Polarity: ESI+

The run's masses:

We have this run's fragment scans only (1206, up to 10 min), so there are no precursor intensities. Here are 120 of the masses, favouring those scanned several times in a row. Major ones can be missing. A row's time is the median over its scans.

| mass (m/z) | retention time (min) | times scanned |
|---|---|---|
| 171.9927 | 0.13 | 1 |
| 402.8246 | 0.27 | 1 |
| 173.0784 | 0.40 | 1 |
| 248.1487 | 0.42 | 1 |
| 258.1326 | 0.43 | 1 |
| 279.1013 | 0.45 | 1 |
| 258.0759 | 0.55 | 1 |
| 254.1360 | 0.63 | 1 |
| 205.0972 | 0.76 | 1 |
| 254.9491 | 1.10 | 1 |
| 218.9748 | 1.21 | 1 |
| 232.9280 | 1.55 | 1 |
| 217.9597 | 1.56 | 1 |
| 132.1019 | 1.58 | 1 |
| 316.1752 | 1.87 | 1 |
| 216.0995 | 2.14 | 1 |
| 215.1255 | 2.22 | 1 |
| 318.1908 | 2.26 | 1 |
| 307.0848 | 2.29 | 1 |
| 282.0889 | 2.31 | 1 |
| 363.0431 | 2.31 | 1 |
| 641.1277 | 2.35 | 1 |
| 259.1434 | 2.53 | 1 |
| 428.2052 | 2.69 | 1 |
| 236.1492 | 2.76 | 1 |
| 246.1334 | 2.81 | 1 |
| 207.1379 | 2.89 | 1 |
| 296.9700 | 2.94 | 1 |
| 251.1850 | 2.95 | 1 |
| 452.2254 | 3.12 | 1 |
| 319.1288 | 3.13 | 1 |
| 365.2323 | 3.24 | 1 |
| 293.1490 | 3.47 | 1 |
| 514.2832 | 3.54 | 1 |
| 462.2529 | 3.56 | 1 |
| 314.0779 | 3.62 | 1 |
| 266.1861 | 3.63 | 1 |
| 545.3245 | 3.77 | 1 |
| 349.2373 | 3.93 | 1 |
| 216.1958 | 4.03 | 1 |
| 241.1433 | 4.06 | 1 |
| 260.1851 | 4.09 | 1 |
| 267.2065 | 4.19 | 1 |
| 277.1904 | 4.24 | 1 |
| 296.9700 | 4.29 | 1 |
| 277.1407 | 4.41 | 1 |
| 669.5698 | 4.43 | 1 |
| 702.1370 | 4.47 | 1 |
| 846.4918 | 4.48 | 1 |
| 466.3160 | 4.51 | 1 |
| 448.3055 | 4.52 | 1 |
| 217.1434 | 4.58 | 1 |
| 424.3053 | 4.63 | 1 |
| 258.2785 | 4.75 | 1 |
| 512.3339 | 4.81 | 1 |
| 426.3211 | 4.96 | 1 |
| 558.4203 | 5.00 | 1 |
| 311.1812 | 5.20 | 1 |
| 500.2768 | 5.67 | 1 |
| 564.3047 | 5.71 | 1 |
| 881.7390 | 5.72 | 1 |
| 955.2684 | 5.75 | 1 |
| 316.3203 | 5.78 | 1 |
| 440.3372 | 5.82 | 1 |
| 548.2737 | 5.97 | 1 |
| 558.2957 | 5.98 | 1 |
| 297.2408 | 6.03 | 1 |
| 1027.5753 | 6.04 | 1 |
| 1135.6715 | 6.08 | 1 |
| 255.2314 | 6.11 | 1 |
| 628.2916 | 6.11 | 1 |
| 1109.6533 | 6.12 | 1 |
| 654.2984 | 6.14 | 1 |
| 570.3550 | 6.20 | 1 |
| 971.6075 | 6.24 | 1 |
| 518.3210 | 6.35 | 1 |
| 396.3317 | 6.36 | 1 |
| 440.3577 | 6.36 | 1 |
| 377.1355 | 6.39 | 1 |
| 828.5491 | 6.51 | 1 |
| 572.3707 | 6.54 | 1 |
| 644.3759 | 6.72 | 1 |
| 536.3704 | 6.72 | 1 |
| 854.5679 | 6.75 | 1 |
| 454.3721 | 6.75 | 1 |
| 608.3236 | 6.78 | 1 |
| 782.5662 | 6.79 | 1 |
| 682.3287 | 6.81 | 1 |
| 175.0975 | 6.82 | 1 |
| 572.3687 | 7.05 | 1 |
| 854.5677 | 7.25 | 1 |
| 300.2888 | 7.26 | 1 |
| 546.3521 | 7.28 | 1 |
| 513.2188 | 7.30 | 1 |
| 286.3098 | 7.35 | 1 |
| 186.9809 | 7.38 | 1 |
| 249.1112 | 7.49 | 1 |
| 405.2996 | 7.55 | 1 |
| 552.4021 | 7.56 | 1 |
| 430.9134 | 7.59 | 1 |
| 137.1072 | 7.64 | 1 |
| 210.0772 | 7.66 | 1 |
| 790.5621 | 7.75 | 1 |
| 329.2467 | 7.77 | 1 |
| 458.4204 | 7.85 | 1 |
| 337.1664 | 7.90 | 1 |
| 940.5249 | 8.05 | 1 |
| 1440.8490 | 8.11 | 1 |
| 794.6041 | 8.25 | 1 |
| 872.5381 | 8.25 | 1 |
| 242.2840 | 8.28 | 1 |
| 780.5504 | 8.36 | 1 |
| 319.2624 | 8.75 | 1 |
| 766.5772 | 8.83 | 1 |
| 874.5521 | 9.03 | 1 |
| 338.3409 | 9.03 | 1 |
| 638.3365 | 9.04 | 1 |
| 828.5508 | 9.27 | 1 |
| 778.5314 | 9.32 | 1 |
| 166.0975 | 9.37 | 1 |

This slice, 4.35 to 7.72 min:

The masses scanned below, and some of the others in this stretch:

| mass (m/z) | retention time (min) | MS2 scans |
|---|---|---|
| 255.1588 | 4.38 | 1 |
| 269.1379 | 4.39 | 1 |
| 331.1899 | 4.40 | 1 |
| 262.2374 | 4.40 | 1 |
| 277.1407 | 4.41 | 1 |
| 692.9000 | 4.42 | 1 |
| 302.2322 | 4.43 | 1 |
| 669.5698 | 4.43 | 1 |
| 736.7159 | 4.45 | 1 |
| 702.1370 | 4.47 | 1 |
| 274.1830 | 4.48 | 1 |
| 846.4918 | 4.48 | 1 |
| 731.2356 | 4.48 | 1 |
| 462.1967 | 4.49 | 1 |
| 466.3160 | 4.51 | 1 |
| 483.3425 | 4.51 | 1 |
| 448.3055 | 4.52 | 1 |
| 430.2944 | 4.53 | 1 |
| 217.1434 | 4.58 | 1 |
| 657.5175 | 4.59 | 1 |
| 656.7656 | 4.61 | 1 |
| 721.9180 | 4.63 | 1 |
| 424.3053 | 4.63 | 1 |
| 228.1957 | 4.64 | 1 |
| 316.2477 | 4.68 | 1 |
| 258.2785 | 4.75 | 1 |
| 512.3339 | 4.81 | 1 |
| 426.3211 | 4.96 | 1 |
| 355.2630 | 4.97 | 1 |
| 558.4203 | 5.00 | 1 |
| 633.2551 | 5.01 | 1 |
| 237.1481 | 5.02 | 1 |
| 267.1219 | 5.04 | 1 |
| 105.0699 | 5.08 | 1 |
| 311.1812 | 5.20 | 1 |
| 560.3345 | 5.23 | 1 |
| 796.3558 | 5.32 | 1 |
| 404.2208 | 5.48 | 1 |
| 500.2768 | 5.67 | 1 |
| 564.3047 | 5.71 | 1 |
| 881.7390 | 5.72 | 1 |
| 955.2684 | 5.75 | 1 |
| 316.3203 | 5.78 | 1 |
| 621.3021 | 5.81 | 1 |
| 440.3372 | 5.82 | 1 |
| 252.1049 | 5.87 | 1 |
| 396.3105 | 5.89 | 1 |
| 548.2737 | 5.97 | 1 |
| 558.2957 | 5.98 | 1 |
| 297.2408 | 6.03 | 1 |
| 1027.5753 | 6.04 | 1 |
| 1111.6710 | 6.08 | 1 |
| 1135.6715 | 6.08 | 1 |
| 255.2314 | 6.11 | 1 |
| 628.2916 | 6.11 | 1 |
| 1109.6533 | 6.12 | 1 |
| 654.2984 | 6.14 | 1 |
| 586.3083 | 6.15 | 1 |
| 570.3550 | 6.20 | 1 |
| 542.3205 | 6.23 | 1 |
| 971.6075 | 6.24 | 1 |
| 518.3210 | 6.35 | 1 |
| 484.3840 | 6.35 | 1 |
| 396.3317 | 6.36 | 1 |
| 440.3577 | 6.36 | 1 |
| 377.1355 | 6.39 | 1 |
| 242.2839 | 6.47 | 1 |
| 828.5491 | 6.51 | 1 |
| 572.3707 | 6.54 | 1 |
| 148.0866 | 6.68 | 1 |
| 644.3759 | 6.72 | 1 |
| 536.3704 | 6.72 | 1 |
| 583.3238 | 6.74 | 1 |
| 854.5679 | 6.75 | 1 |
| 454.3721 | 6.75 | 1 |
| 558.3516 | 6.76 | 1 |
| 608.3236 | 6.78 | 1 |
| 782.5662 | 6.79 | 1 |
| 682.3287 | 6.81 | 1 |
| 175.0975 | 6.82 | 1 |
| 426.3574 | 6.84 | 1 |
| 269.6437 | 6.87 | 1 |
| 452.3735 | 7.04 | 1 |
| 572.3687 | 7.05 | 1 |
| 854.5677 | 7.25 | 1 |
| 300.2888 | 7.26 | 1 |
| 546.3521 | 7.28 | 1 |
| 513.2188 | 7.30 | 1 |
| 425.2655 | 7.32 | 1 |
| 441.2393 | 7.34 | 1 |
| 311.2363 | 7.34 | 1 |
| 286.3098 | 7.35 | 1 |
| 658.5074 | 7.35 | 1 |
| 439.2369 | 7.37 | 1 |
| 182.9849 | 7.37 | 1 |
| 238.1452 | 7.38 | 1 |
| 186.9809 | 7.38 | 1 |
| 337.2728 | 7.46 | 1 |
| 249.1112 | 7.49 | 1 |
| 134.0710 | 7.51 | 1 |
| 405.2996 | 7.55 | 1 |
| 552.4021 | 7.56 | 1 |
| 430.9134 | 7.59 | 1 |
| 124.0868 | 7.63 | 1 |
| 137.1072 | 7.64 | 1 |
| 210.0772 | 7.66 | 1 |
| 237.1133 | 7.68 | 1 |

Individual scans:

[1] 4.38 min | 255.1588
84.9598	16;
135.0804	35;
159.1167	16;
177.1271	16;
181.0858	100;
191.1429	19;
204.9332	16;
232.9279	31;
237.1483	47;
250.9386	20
Ion C14H23O4+, likely [M+H]+ of C14H22O4; structure open.
Peak assignments: 237.1483: C14H21O3+ loss of H2O | 191.1429: C13H19O+ loss of CH2O2 + H2O | 181.0858: C10H13O3+ loss of C4H10O | 177.1271: C12H17O+ loss of C2H6O3 | 159.1167: C12H15+ | 135.0804: C9H11O+ loss of C5H12O3

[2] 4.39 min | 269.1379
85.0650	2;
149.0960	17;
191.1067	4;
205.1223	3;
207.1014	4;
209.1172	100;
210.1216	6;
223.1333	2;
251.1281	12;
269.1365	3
Composition C14H21O5+; not identified further.
Peak assignments: 269.1365: C14H21O5+ precursor | 251.1281: C14H19O4+ loss of H2O | 209.1172: C12H17O3+ loss of C2H4O2 | 207.1014: C12H15O3+ loss of C2H6O2 | 191.1067: C12H15O2+ loss of C2H6O3 | 149.0960: C10H13O+ loss of C4H8O4

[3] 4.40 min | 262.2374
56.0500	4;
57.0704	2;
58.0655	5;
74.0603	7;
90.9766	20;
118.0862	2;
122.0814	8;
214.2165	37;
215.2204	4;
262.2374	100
Composition C14H32NO3+; not identified further.
Peak assignments: 262.2374: C14H32NO3+ precursor | 214.2165: C13H28NO+ loss of CH4O2 | 122.0814: C4H12NO3+ loss of C10H20 | 118.0862: C5H12NO2+ loss of C9H20O | 74.0603: C3H8NO+ loss of C11H24O2 | 58.0655: C3H8N+ | 57.0704: C4H9+ | 56.0500: C3H6N+
Possible structures for C14H32NO3 [M]+ (probability): CCCCCCCCCC[N+](O)(CCO)CCO (in silico) (15%) | not listed (85%)

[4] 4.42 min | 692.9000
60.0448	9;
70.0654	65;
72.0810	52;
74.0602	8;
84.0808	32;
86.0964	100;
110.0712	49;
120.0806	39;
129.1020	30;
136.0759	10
Small ions: 136.0759 C8H10NO+, 129.1020 C6H13N2O+, 120.0806 C8H10N+, 110.0712 C5H8N3+, 86.0964 C5H12N+, 84.0808 C5H10N+, 74.0602 C3H8NO+, 72.0810 C4H10N+, 70.0654 C4H8N+, 60.0448 C2H6NO+.

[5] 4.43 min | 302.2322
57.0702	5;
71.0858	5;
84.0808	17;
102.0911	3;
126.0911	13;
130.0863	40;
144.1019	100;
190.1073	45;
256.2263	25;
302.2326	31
Ion C16H32NO4+, likely [M+H]+ of C16H31NO4; structure open. Class: Carboxylic acids and derivatives.
Peak assignments: 302.2326: C16H32NO4+ precursor | 256.2263: C15H30NO2+ loss of CH2O2 | 190.1073: C8H16NO4+ loss of C8H16 | 144.1019: C7H14NO2+ loss of C9H18O2 | 130.0863: C6H12NO2+ loss of C10H20O2 | 126.0911: C7H12NO+ loss of C9H20O3 | 84.0808: C5H10N+ | 71.0858: C5H11+ | 57.0702: C4H9+

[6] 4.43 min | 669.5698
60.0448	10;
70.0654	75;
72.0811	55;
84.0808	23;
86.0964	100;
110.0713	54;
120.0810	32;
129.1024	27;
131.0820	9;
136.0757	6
Small ions: 136.0757 C8H10NO+, 131.0820 C5H11N2O2+, 129.1024 C6H13N2O+, 120.0810 C8H10N+, 110.0713 C5H8N3+, 86.0964 C5H12N+, 84.0808 C5H10N+, 72.0811 C4H10N+, 70.0654 C4H8N+, 60.0448 C2H6NO+.

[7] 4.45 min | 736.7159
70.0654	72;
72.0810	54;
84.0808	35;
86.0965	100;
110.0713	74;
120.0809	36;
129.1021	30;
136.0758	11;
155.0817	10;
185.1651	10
Small ions: 155.0817 C7H11N2O2+, 136.0758 C8H10NO+, 129.1021 C6H13N2O+, 120.0809 C8H10N+, 110.0713 C5H8N3+, 86.0965 C5H12N+, 84.0808 C5H10N+, 72.0810 C4H10N+, 70.0654 C4H8N+.

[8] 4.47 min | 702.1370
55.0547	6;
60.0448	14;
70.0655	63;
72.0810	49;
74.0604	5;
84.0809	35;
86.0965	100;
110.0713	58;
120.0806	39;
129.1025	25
Small ions: 129.1025 C6H13N2O+, 120.0806 C8H10N+, 110.0713 C5H8N3+, 86.0965 C5H12N+, 84.0809 C5H10N+, 74.0604 C3H8NO+, 72.0810 C4H10N+, 70.0655 C4H8N+, 60.0448 C2H6NO+, 55.0547 C4H7+.

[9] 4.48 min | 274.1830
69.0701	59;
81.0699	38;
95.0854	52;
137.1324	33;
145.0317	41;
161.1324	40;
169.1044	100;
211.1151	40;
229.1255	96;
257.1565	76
Composition C14H28NO2S+; not identified further.
Peak assignments: 257.1565: C14H25O2S+ loss of NH3 | 229.1255: C12H21O2S+ loss of C2H7N | 211.1151: C12H19OS+ | 169.1044: C10H17S+ loss of C4H11NO2 | 161.1324: C12H17+ | 145.0317: C6H9O2S+ loss of C8H19N | 137.1324: C10H17+ loss of C4H11NO2S | 95.0854: C7H11+ loss of C7H17NO2S | 81.0699: C6H9+ loss of C8H19NO2S | 69.0701: C5H9+

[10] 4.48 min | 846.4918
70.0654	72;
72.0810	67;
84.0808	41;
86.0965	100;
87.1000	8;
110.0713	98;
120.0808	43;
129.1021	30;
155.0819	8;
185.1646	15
Small ions: 155.0819 C7H11N2O2+, 129.1021 C6H13N2O+, 120.0808 C8H10N+, 110.0713 C5H8N3+, 86.0965 C5H12N+, 84.0808 C5H10N+, 72.0810 C4H10N+, 70.0654 C4H8N+.

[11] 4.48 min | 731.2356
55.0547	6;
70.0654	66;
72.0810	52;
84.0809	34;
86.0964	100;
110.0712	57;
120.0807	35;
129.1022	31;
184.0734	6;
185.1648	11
Small ions: 129.1022 C6H13N2O+, 120.0807 C8H10N+, 110.0712 C5H8N3+, 86.0964 C5H12N+, 84.0809 C5H10N+, 72.0810 C4H10N+, 70.0654 C4H8N+, 55.0547 C4H7+.

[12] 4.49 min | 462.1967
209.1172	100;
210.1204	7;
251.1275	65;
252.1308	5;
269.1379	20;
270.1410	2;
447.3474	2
Ion C20H32NO11+, likely [M+NH4]+ of C20H28O11; structure open.
Peak assignments: 269.1379: C14H21O5+ loss of C6H11NO6 | 251.1275: C14H19O4+ | 209.1172: C12H17O3+

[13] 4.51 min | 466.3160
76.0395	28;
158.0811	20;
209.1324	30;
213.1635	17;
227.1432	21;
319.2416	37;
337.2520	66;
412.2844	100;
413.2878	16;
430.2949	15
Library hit: glycocholic acid; C26H43NO6; [M+H]+; CC(CCC(=O)NCC(=O)O)C1CCC2C3C(O)CC4CC(O)CCC4(C)C3CC(O)C12C.
Peak assignments: 430.2949: C26H40NO4+ loss of 2 H2O | 412.2844: C26H38NO3+ loss of 3 H2O | 337.2520: C24H33O+ | 319.2416: C24H31+ | 227.1432: C16H19O+ | 213.1635: C16H21+ | 209.1324: C16H17+ | 158.0811: C7H12NO3+ | 76.0395: C2H6NO2+

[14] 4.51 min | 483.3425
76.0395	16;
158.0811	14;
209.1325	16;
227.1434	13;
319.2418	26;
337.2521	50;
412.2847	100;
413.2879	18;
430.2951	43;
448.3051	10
Comes out with scan 13, and together they fit one molecule, C26H43NO6, as [M+H]+ there and [M+NH4]+ here. Putatively glycocholic acid (C26H43NO6, [M+NH4]+): C1(O)CCC2(C)C(C1)CC(O)C1C2CC(O)C2(C)C(C(C)CCC(=O)NCC(=O)O)CCC12.
Peak assignments: 430.2951: C26H40NO4+ loss of 2 H2O + NH3 | 412.2847: C26H38NO3+ | 337.2521: C24H33O+ | 319.2418: C24H31+ | 227.1434: C16H19O+ | 209.1325: C16H17+ | 158.0811: C7H12NO3+ | 76.0395: C2H6NO2+

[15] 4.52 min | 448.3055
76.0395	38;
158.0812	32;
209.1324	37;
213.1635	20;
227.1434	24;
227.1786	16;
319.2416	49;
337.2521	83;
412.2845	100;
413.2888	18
Elutes with scan 13, and the two masses fit one molecule, C26H43NO6, as [M+H]+ there and [M+H-H2O]+ here. Level 2: glycocholic acid | C26H43NO6 | [M+H-H2O]+ | CC(CCC(=O)NCC(=O)O)C1CCC2C3C(O)CC4CC(O)CCC4(C)C3CC(O)C12C.
Peak assignments: 412.2845: C26H38NO3+ loss of 2 H2O | 337.2521: C24H33O+ | 319.2416: C24H31+ | 227.1786: C17H23+ | 227.1434: C16H19O+ | 213.1635: C16H21+ | 209.1324: C16H17+ | 158.0812: C7H12NO3+ | 76.0395: C2H6NO2+

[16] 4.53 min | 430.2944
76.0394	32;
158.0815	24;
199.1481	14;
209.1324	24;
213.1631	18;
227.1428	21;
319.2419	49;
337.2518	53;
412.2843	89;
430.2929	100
Elutes with scan 13, and together they fit one molecule, C26H43NO6, as [M+H]+ there and [M+H-2H2O]+ here. The ion is then C26H40NO4+.
Peak assignments: 430.2929: C26H40NO4+ precursor | 412.2843: C26H38NO3+ loss of H2O | 337.2518: C24H33O+ loss of C2H7NO3 | 319.2419: C24H31+ | 227.1428: C16H19O+ | 213.1631: C16H21+ | 209.1324: C16H17+ | 199.1481: C15H19+ | 158.0815: C7H12NO3+ | 76.0394: C2H6NO2+

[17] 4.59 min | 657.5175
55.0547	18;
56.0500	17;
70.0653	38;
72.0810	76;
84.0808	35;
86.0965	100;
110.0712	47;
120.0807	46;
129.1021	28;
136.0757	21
Tentative formulas, best first: C35H69N4O7+, score 0.14. Small ions: 136.0757 C8H10NO+, 129.1021 C6H13N2O+, 120.0807 C8H10N+, 110.0712 C5H8N3+, 86.0965 C5H12N+, 84.0808 C5H10N+, 72.0810 C4H10N+, 70.0653 C4H8N+, 56.0500 C3H6N+, 55.0547 C4H7+.

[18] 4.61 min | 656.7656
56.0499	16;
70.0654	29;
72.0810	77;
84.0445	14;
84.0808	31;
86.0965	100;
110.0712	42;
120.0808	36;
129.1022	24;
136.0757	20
Small ions: 136.0757 C8H10NO+, 129.1022 C6H13N2O+, 120.0808 C8H10N+, 110.0712 C5H8N3+, 86.0965 C5H12N+, 84.0808 C5H10N+, 84.0445 C4H6NO+, 72.0810 C4H10N+, 70.0654 C4H8N+, 56.0499 C3H6N+.

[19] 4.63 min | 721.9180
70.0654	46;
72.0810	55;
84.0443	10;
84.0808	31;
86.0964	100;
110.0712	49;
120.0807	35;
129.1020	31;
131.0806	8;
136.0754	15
Small ions: 136.0754 C8H10NO+, 129.1020 C6H13N2O+, 120.0807 C8H10N+, 110.0712 C5H8N3+, 86.0964 C5H12N+, 84.0808 C5H10N+, 84.0443 C4H6NO+, 72.0810 C4H10N+, 70.0654 C4H8N+.

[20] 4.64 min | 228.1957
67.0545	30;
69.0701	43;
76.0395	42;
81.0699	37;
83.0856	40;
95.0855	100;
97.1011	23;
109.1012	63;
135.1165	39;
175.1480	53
Composition C13H26NO2+; not identified further. Class: Fatty Acyls.
Peak assignments: 175.1480: C13H19+ loss of 2 H2O + NH3 | 135.1165: C10H15+ | 109.1012: C8H13+ loss of C5H13NO2 | 97.1011: C7H13+ loss of C6H13NO2 | 95.0855: C7H11+ loss of C6H15NO2 | 83.0856: C6H11+ loss of C7H15NO2 | 81.0699: C6H9+ loss of C7H17NO2 | 76.0395: C2H6NO2+ loss of C11H20 | 69.0701: C5H9+ loss of C8H17NO2 | 67.0545: C5H7+ loss of C8H19NO2

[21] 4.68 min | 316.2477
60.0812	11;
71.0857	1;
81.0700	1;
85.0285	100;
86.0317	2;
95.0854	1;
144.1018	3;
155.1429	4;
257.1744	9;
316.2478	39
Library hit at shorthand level: CAR 10:0 | C17H33NO4 | [M+H]+.
Peak assignments: 316.2478: C17H34NO4+ precursor | 257.1744: C14H25O4+ loss of C3H9N | 155.1429: C10H19O+ loss of C7H15NO3 | 144.1018: C7H14NO2+ loss of C10H20O2 | 95.0854: C7H11+ | 85.0285: C4H5O2+ | 81.0700: C6H9+ | 71.0857: C5H11+ | 60.0812: C3H10N+

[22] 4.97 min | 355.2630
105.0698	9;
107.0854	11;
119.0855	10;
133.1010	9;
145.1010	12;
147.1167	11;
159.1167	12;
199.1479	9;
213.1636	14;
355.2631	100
Composition C24H35O2+; not identified further.
Peak assignments: 355.2631: C24H35O2+ precursor | 213.1636: C16H21+ loss of C8H14O2 | 199.1479: C15H19+ loss of C9H16O2 | 159.1167: C12H15+ loss of C12H20O2 | 147.1167: C11H15+ | 145.1010: C11H13+ | 133.1010: C10H13+ | 119.0855: C9H11+ | 107.0854: C8H11+ | 105.0698: C8H9+

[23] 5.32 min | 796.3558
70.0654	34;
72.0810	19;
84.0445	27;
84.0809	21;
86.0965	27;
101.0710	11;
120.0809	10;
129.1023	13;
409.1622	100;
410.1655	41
Small ions: 129.1023 C6H13N2O+, 120.0809 C8H10N+, 101.0710 C4H9N2O+, 86.0965 C5H12N+, 84.0809 C5H10N+, 84.0445 C4H6NO+, 72.0810 C4H10N+, 70.0654 C4H8N+.

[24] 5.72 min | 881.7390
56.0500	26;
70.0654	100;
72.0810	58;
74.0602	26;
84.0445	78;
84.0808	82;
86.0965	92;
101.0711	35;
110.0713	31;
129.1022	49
Small ions: 129.1022 C6H13N2O+, 110.0713 C5H8N3+, 101.0711 C4H9N2O+, 86.0965 C5H12N+, 84.0808 C5H10N+, 84.0445 C4H6NO+, 74.0602 C3H8NO+, 72.0810 C4H10N+, 70.0654 C4H8N+, 56.0500 C3H6N+.

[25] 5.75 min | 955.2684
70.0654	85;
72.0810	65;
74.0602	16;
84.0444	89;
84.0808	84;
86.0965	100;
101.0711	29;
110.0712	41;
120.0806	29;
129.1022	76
Small ions: 129.1022 C6H13N2O+, 120.0806 C8H10N+, 110.0712 C5H8N3+, 101.0711 C4H9N2O+, 86.0965 C5H12N+, 84.0808 C5H10N+, 84.0444 C4H6NO+, 74.0602 C3H8NO+, 72.0810 C4H10N+, 70.0654 C4H8N+.

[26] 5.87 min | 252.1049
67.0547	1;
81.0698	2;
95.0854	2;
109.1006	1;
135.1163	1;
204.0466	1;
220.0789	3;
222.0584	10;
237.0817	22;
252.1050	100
Formula only (level 4): C13H17NO2S, [M+H]+.
Peak assignments: 252.1050: C13H18NO2S+ precursor | 237.0817: C12H15NO2S+• | 222.0584: C11H12NO2S+ loss of C2H6 | 220.0789: C12H14NOS+ loss of CH4O | 95.0854: C7H11+ loss of C6H7NO2S | 81.0698: C6H9+ loss of C7H9NO2S

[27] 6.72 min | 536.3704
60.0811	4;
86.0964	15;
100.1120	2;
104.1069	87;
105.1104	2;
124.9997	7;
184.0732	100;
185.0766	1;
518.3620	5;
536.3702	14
LPC 19:1, C27H54NO7P, [M+H]+; lysophosphatidylcholine by its class-specific fragments.
Peak assignments: 536.3702: C27H55NO7P+ precursor | 518.3620: C27H53NO6P+ loss of H2O | 184.0732: C5H15NO4P+ | 124.9997: C2H6O4P+ | 104.1069: C5H14NO+ | 86.0964: C5H12N+ | 60.0811: C3H10N+

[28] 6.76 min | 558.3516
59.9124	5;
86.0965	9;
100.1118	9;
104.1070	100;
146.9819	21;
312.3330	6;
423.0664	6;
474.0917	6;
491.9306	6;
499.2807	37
Comes out with scan 27, and together they fit one molecule, C27H54NO7P, as [M+H]+ there and [M+Na]+ here. A weak lead: LPC 19:1, C27H54NO7P, [M+Na]+.
Peak assignments: 499.2807: C24H45NaO7P+ loss of C3H9N | 146.9819: C2H5NaO4P+ | 104.1070: C5H14NO+ | 100.1118: C6H14N+ | 86.0965: C5H12N+

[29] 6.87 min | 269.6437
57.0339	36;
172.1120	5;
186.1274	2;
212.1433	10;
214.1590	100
Small ions: 57.0339 C3H5O+.

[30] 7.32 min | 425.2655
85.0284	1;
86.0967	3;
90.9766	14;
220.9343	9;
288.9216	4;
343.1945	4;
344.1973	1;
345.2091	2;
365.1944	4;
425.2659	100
Small ions: 86.0967 C5H12N+, 85.0284 C4H5O2+.

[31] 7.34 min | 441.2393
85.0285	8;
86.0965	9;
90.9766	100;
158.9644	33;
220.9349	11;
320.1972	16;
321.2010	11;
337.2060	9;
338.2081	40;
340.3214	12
Best ion formula, uncertain: C21H39NaO6P+. This scan alone may not settle the call. Much of the strong signal is not assigned to this ion.

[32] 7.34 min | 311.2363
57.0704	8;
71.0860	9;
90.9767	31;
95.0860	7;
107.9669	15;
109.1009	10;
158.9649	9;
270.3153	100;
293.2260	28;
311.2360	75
Best ion formula, uncertain: C22H31O+. This scan alone may not settle the call. Much of the strong signal is not assigned to this ion.

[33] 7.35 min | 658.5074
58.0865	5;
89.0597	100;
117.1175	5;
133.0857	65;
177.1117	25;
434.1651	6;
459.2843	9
Ion C33H72NO11+, likely [M+NH4]+ of C33H68O11; structure open. Class: Organooxygen compounds.
Peak assignments: 177.1117: C8H17O4+ | 133.0857: C6H13O3+ | 89.0597: C4H9O2+
Possible structures for C33H68O11 [M+NH4]+ (probability): C13-Alcohol-10-ethoxylate, CCCCCCCCCCCCCOCCOCCOCCOCCOCCOCCOCCOCCOCCOCCO (23%) | CCCCCCCCCCCC(C)OCCOCCOCCOCCOCCOCCOCCOCCOCCOCCO (20%) | CC(C)CCCCCCCCCCOCCOCCOCCOCCOCCOCCOCCOCCOCCOCCO (5%) | not listed (52%)

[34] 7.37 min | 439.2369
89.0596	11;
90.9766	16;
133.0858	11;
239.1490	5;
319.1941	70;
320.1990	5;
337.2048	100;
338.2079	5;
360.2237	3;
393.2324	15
Neutral losses: CH2O2 to 393.2324. Small ions: 133.0858 C6H13O3+, 89.0596 C4H9O2+.

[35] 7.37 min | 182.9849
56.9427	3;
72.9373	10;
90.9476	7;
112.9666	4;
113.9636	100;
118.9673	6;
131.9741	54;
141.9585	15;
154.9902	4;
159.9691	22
Likely inorganic or metal-containing ion.

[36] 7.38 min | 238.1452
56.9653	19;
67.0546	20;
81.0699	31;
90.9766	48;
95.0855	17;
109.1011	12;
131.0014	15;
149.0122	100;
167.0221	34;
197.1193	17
Small ions: 109.1011 C8H13+, 95.0855 C7H11+, 81.0699 C6H9+, 67.0546 C5H7+.

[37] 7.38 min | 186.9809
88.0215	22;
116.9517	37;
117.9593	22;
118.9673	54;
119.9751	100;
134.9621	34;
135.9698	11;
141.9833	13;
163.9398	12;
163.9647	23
Likely inorganic or metal-containing ion.

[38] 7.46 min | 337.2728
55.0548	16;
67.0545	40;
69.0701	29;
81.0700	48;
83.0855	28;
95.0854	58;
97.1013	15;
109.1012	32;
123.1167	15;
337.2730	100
[M+H-H2O]+ of MG 18:2, C21H38O4.
Peak assignments: 337.2730: C21H37O3+ precursor | 123.1167: C9H15+ | 109.1012: C8H13+ | 97.1013: C7H13+ | 95.0854: C7H11+ | 83.0855: C6H11+ | 81.0700: C6H9+ | 69.0701: C5H9+ | 67.0545: C5H7+ | 55.0548: C4H7+

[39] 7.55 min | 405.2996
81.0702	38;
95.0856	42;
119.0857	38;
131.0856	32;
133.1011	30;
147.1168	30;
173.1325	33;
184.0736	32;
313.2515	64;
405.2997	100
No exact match. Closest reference: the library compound, CC(C(O)C=CC(C)(C)O)C1CCC2(C)C3C(=O)C=C4C(CCC(O)C4(C)C)C3(C)CCC12C ([M+H]+ 473.3625), shifted by -68.0626 (-C5H8). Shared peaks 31, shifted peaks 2. Ion C25H41O4+, neutral C25H40O4. The link is tentative.
Peak assignments: 405.2997: C25H41O4+ precursor | 173.1325: C13H17+ | 147.1168: C11H15+ | 133.1011: C10H13+ | 131.0856: C10H11+ | 119.0857: C9H11+ | 95.0856: C7H11+ | 81.0702: C6H9+

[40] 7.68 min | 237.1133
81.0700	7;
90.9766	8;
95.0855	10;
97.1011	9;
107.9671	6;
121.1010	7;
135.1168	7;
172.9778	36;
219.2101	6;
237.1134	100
Small ions: 135.1168 C10H15+, 121.1010 C9H13+, 97.1011 C7H13+, 95.0855 C7H11+, 81.0700 C6H9+.

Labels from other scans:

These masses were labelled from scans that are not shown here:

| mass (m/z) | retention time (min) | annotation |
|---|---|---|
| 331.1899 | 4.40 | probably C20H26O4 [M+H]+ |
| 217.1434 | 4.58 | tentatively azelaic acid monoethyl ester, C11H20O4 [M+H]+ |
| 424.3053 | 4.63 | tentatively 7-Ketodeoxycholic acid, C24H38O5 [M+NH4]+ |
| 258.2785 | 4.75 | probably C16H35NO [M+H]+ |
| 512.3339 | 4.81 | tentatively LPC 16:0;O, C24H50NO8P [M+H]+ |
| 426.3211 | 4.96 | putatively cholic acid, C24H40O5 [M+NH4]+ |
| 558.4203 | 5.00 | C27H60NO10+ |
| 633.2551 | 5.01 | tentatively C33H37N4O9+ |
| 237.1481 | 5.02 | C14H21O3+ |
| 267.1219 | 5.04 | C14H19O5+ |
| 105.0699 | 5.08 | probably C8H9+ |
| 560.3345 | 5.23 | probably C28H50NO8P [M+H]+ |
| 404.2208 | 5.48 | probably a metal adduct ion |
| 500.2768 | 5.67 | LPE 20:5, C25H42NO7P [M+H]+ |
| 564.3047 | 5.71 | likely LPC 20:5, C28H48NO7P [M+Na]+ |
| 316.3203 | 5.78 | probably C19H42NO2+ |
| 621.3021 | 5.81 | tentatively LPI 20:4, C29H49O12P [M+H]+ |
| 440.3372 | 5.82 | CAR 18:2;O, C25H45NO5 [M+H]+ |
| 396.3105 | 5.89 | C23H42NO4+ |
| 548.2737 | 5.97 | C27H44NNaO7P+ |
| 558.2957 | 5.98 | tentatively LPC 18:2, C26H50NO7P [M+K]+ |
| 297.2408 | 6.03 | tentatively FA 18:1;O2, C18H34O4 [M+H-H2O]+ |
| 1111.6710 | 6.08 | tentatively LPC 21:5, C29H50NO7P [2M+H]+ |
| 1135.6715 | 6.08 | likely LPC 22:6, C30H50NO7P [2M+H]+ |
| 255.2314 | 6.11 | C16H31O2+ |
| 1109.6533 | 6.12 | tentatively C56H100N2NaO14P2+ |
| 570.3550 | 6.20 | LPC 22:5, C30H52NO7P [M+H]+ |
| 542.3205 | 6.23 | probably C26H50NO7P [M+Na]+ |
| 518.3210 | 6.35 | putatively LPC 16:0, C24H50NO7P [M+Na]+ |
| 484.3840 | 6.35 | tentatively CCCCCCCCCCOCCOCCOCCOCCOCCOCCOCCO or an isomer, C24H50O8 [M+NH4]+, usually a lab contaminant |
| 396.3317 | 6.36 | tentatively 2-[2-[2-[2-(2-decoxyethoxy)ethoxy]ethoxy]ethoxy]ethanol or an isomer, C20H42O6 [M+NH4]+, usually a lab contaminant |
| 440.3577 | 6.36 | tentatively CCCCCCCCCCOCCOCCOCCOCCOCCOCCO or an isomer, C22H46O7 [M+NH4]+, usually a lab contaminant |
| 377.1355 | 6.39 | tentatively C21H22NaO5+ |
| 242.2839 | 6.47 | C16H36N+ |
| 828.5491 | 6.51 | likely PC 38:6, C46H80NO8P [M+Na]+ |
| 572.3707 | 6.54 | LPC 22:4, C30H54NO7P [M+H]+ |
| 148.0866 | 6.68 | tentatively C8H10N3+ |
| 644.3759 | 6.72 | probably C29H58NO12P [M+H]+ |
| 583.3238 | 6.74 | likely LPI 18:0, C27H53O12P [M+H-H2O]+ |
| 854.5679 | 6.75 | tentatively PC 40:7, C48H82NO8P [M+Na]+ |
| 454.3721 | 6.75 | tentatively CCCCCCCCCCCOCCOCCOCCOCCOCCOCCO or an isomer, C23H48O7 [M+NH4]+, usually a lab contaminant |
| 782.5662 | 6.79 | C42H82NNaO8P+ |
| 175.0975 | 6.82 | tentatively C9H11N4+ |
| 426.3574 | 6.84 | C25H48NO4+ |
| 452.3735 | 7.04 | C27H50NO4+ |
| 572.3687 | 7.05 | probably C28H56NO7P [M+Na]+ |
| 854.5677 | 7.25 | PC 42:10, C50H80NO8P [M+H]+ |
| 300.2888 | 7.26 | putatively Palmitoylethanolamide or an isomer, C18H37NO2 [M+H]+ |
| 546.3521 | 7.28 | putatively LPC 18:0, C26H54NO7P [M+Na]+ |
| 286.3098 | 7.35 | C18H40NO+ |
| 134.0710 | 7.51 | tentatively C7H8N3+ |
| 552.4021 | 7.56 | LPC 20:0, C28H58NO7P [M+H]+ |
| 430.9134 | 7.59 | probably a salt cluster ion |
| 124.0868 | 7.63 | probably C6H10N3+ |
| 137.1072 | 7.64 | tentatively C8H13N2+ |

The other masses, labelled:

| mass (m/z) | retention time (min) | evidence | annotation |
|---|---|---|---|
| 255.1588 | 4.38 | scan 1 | probably C14H22O4 [M+H]+ |
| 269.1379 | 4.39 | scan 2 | C14H21O5+ |
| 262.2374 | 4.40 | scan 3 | C14H32NO3+ |
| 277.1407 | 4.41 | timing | probably [M+Na]+ of the molecule that gives 255.1588 (C14H22O4) |
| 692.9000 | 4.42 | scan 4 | unlabelled |
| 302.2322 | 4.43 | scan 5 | probably C16H31NO4 [M+H]+ |
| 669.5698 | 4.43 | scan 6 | unlabelled |
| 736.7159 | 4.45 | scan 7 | unlabelled |
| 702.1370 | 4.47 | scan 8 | unlabelled |
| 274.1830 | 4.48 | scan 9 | C14H28NO2S+ |
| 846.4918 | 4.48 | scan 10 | unlabelled |
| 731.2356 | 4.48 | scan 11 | unlabelled |
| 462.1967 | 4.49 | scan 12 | probably C20H28O11 [M+NH4]+ |
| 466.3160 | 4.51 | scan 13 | putatively glycocholic acid, C26H43NO6 [M+H]+ |
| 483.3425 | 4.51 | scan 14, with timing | probably [M+NH4]+ of the molecule that gives 466.3160 (putatively glycocholic acid) |
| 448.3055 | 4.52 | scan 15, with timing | probably [M+H-H2O]+ of the molecule that gives 466.3160 (putatively glycocholic acid) |
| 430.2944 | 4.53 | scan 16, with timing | probably [M+H-2H2O]+ of the molecule that gives 466.3160 (putatively glycocholic acid) |
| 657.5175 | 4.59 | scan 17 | unlabelled |
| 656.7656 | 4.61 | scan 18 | unlabelled |
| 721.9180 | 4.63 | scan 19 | unlabelled |
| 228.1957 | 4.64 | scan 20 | C13H26NO2+ |
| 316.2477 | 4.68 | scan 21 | putatively CAR 10:0, C17H33NO4 [M+H]+ |
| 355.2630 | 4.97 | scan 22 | C24H35O2+ |
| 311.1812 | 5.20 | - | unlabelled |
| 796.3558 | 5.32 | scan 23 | unlabelled |
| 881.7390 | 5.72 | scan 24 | unlabelled |
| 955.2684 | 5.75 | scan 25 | unlabelled |
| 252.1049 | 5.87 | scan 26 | probably C13H17NO2S [M+H]+ |
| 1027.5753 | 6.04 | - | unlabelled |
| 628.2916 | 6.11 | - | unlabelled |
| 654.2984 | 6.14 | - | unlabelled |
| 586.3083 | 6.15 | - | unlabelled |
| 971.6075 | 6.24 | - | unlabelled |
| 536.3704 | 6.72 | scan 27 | LPC 19:1, C27H54NO7P [M+H]+ |
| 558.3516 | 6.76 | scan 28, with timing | probably [M+Na]+ of the molecule that gives 536.3704 (LPC 19:1) |
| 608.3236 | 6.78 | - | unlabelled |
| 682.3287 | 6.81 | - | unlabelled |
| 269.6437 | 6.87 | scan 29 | unlabelled |
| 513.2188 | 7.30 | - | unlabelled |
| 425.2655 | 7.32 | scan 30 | unlabelled |
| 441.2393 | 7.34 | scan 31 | tentatively C21H39NaO6P+ (the spectrum may be mixed) |
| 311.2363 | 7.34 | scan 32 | tentatively C22H31O+ (the spectrum may be mixed) |
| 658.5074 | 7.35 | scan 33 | probably C33H68O11 [M+NH4]+ |
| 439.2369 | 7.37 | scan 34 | unlabelled |
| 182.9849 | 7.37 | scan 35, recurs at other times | probably an inorganic or metal-containing ion (perhaps background, or a peak's tail) |
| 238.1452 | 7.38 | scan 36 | unlabelled |
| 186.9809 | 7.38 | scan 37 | probably an inorganic or metal-containing ion |
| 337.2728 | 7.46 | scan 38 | MG 18:2, C21H38O4 [M+H-H2O]+ |
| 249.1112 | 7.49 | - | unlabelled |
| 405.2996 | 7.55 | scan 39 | probably C25H40O4 [M+H]+ |
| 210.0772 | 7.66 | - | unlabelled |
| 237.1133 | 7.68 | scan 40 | unlabelled |

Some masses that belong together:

- At 4.38 min, 2 masses probably come from one molecule, C14H22O4: 255.1588 [M+H]+ and 277.1407 [M+Na]+.
- At 4.51 min, 4 masses probably come from one molecule, putatively glycocholic acid (C26H43NO6): 466.3160 [M+H]+, 483.3425 [M+NH4]+, 448.3055 [M+H-H2O]+ and 430.2944 [M+H-2H2O]+.
- At 6.72 min, 2 masses probably come from one molecule, LPC 19:1 (C27H54NO7P): 536.3704 [M+H]+ and 558.3516 [M+Na]+.